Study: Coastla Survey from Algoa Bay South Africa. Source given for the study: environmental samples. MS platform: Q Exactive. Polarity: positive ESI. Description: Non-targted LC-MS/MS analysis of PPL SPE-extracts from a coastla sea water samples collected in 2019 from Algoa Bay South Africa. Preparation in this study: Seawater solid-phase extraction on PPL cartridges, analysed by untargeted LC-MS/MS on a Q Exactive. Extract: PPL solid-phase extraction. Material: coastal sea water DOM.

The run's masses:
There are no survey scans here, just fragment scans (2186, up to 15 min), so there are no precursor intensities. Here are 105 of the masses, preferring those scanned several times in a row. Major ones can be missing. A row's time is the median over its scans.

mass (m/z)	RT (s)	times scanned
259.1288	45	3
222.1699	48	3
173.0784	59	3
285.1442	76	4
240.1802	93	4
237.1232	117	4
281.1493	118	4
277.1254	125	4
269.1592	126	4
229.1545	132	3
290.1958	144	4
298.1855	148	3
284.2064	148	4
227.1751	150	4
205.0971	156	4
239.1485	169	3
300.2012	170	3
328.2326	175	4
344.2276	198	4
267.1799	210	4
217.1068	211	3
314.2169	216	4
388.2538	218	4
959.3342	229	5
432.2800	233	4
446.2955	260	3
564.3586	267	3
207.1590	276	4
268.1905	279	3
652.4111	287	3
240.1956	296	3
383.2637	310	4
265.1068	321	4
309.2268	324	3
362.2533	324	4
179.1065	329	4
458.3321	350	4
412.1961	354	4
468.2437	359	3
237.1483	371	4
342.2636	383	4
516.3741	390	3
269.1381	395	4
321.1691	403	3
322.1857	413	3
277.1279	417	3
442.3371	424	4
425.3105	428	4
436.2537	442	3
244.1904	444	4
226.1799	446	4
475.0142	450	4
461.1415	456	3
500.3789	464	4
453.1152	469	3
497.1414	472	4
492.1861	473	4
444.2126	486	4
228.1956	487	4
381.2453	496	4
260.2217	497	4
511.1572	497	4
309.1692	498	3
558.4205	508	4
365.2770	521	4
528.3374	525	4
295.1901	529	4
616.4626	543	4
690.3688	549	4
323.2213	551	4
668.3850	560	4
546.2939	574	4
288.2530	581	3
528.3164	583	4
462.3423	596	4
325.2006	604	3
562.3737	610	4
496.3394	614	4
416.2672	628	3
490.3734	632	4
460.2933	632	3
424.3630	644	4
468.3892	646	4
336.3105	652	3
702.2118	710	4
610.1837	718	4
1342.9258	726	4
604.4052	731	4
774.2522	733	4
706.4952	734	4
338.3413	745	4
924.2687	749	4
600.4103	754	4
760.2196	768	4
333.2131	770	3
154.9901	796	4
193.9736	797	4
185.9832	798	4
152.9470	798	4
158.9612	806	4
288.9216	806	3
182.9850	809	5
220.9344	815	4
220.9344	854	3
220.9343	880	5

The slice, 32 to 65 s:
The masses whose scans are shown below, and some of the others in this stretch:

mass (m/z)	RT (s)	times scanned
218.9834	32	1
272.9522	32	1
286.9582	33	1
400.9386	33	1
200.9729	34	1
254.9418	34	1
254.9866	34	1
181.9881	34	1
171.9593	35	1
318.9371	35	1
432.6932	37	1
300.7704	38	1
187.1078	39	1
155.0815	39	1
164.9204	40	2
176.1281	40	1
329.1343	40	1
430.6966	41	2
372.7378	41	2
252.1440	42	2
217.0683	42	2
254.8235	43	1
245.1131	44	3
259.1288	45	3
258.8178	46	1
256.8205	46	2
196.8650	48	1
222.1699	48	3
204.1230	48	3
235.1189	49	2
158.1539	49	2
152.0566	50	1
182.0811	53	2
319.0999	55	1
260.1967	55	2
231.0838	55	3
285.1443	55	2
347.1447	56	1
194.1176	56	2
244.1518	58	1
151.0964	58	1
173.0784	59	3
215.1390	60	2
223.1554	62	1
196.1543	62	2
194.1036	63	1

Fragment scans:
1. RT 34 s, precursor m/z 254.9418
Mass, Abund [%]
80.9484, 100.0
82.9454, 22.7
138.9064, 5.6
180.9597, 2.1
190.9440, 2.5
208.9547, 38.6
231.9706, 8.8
Likely inorganic or metal-containing ion.

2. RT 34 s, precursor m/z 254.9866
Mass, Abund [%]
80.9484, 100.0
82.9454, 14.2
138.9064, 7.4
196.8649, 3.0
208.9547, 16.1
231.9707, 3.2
Likely inorganic or metal-containing ion.

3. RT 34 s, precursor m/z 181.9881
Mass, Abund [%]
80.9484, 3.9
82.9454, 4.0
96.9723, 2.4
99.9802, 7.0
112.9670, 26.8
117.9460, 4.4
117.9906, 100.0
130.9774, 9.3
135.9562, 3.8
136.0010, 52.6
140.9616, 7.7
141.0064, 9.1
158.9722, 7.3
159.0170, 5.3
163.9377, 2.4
Likely inorganic or metal-containing ion. A better scan would help confirm this.

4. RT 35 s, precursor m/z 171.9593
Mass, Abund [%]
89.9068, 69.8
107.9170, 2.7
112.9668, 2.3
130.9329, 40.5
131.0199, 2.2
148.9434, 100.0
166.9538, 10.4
Likely inorganic or metal-containing ion.

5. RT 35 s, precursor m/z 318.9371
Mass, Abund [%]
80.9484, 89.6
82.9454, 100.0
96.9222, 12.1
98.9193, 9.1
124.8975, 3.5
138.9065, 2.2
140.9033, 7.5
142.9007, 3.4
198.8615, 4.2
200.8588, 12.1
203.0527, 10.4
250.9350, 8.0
Likely inorganic or metal-containing ion.

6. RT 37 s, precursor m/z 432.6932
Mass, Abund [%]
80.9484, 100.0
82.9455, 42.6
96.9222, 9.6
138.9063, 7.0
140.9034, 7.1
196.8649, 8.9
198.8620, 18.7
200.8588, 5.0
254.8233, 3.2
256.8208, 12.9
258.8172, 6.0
Likely inorganic or metal-containing ion.

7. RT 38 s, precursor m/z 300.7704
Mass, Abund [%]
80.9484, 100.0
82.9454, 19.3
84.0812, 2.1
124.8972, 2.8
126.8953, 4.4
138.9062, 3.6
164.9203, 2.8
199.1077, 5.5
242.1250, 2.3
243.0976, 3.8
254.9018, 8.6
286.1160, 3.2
Likely inorganic or metal-containing ion.

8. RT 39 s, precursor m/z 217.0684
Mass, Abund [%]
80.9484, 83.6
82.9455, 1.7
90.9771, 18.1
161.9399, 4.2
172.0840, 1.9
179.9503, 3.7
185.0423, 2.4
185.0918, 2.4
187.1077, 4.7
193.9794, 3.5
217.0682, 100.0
Likely inorganic or metal-containing ion.

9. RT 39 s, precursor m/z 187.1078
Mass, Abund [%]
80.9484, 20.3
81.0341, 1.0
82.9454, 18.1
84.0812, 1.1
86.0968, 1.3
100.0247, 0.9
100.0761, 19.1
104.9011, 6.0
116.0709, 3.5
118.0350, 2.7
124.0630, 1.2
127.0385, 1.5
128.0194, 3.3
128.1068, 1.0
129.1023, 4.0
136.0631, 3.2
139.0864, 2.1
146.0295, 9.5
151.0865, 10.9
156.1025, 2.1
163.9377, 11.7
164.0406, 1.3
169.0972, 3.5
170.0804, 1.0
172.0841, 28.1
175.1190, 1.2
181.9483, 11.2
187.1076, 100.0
Best ion formula, uncertain: C8H15N2O3+.

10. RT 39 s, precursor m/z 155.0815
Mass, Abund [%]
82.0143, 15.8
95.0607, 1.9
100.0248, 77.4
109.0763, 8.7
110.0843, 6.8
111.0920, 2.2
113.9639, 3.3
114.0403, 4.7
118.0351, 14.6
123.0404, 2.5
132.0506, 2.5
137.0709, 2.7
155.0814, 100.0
Composition C7H11N2O2+; not identified further. A better scan would help confirm this. Much of the strong signal is not assigned to this ion.

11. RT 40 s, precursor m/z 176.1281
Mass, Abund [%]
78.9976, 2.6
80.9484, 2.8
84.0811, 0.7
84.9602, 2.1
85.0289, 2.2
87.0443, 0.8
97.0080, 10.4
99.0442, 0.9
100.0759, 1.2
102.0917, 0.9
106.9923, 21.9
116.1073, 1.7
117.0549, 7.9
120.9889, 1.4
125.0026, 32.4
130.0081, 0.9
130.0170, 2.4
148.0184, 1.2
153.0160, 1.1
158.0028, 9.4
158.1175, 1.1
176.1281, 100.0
Composition C8H18NO3+; not identified further. A better scan would help confirm this.

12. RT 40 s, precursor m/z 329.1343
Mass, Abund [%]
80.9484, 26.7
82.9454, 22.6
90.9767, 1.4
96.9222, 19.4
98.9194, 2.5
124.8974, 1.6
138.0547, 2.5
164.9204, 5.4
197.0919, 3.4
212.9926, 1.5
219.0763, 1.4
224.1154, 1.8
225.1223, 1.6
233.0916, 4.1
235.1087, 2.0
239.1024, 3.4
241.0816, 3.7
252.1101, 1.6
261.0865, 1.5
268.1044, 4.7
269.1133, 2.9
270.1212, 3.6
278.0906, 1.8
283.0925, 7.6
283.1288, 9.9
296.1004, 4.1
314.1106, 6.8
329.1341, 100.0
Composition C14H21N2O7+; not identified further.

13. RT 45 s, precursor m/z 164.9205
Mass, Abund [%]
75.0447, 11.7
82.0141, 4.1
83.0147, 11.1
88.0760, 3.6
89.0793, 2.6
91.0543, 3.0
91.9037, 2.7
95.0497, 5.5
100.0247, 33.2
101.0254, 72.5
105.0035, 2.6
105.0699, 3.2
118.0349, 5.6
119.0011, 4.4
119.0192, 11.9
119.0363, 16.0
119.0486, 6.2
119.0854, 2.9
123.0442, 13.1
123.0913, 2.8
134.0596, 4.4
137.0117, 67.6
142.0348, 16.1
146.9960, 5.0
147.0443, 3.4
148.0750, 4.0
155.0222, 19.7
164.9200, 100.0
Unknown.

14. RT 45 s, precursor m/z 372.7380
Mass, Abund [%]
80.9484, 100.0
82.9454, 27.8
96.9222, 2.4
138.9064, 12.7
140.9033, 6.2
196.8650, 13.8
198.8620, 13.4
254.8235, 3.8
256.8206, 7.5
Likely inorganic or metal-containing ion.

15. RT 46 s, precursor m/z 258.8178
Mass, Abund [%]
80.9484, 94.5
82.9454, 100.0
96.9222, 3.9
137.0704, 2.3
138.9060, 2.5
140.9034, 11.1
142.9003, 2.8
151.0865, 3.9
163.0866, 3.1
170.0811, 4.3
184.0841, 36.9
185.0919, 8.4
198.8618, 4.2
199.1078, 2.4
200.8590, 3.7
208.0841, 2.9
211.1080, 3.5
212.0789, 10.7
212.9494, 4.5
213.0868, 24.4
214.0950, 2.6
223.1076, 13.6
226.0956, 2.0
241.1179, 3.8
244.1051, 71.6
Likely inorganic or metal-containing ion. A better scan would help confirm this.

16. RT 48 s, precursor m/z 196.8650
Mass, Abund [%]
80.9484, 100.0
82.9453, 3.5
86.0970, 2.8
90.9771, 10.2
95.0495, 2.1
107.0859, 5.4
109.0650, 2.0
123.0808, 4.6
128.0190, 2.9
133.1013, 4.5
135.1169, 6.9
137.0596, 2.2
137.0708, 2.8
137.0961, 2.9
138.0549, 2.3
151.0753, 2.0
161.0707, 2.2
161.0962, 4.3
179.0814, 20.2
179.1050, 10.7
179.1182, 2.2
Unknown.

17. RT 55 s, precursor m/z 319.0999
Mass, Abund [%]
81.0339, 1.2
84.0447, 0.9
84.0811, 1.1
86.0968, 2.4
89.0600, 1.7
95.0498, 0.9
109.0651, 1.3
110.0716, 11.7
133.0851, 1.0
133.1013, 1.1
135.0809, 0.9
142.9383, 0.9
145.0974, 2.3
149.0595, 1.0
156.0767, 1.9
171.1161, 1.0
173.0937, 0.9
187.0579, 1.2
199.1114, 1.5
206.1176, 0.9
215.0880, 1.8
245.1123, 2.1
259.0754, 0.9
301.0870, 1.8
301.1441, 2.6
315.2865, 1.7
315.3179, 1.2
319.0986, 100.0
Precursor loses C5H8O4 to 187.0579. By mass alone: 156.0767 C6H10N3O2+, 145.0974 C6H13N2O2+, 135.0809 C9H11O+, 133.1013 C10H13+, 110.0716 C5H8N3+, 109.0651 C7H9O+, 95.0498 C6H7O+, 89.0600 C4H9O2+, 86.0968 C5H12N+, 84.0811 C5H10N+, 84.0447 C4H6NO+, 81.0339 C5H5O+. Often a marker: 110.0716 (histidine immonium), 86.0968 (leucine or isoleucine immonium); isomers are possible. Formula candidates: C15H13F2N4O2+ 0.16.

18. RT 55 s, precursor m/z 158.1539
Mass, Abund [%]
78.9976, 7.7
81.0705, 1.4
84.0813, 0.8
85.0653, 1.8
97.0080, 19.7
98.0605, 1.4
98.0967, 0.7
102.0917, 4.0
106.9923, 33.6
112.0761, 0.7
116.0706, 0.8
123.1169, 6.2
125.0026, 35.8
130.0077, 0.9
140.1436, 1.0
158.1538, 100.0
Best ion formula, uncertain: C9H20NO+. A better scan would help confirm this.

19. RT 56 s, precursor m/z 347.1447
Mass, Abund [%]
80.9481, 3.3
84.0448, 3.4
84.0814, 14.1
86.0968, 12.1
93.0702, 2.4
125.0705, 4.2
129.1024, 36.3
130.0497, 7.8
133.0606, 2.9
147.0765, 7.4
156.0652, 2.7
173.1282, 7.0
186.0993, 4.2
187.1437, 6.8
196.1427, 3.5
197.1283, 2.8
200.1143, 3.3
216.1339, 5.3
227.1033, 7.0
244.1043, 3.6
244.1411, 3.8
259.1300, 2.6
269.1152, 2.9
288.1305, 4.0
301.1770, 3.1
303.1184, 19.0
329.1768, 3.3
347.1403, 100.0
By mass alone: 147.0765 C5H11N2O3+, 130.0497 C5H8NO3+, 129.1024 C6H13N2O+, 93.0702 C7H9+, 86.0968 C5H12N+, 84.0814 C5H10N+, 84.0448 C4H6NO+. Often a marker: 86.0968 (leucine or isoleucine immonium), 84.0814 (lysine or pipecolate immonium); isomers are possible. Formula candidates: C14H23N2O8+ 0.46.

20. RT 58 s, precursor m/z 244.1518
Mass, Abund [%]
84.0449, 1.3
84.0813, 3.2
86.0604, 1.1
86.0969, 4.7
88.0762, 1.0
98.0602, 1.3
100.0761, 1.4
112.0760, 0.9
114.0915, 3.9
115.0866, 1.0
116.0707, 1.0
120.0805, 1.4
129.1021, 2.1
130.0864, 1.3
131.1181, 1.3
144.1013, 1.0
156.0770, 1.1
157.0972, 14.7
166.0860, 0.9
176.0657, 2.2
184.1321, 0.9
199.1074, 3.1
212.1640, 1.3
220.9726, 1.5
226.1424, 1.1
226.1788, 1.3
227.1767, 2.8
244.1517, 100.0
Composition C10H23NNaO4+; not identified further. Another ion of the same compound would help confirm this.

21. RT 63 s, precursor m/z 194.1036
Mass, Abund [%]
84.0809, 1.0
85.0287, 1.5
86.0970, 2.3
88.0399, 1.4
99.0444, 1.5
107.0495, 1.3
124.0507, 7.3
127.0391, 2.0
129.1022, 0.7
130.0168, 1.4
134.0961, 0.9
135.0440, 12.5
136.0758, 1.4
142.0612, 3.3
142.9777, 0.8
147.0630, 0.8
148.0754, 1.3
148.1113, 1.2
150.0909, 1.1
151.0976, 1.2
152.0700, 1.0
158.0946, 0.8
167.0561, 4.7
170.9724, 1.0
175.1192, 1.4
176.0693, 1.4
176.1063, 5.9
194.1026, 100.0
Best ion formula, uncertain: C8H12N5O+.

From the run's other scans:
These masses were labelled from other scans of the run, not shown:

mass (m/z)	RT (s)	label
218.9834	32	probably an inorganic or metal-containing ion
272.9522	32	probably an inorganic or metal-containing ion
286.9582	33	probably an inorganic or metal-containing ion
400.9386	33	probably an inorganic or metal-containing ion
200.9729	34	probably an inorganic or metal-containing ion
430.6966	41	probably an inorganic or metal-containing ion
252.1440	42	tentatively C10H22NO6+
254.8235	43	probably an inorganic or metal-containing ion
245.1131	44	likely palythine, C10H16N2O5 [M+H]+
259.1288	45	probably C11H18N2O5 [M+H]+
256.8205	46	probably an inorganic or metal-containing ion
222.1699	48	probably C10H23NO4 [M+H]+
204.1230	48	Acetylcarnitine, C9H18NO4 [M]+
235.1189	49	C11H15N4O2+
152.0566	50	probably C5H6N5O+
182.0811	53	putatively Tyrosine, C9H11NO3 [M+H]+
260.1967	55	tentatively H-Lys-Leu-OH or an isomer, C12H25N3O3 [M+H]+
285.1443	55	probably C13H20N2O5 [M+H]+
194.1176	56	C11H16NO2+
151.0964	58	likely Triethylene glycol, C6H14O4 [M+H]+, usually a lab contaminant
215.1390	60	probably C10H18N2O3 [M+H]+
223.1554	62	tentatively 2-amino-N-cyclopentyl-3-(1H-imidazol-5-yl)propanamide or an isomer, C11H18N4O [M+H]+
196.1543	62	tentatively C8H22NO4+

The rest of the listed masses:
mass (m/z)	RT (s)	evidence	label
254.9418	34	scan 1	probably an inorganic or metal-containing ion
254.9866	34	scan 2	probably an inorganic or metal-containing ion
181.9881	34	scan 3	probably an inorganic or metal-containing ion
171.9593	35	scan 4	probably an inorganic or metal-containing ion
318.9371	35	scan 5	probably an inorganic or metal-containing ion
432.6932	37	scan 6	probably an inorganic or metal-containing ion
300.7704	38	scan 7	probably an inorganic or metal-containing ion
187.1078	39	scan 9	tentatively C8H15N2O3+
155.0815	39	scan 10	probably C7H11N2O2+ (the spectrum may be mixed)
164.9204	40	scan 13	unlabelled
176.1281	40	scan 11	probably C8H18NO3+
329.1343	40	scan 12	probably C14H21N2O7+
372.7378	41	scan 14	probably an inorganic or metal-containing ion
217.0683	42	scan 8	probably an inorganic or metal-containing ion
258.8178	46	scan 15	probably an inorganic or metal-containing ion
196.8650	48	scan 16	unlabelled
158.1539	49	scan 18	tentatively C9H20NO+
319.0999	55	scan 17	unlabelled
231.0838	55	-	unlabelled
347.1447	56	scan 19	unlabelled
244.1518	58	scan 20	probably C10H23NNaO4+
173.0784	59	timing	probably [M+Na]+ of the molecule that gives 151.0964 (likely Triethylene glycol), usually a lab contaminant
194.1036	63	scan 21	tentatively C8H12N5O+

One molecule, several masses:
- At 58 s, 2 masses probably come from one molecule, likely Triethylene glycol (C6H14O4), usually a lab contaminant: 151.0964 [M+H]+ and 173.0784 [M+Na]+.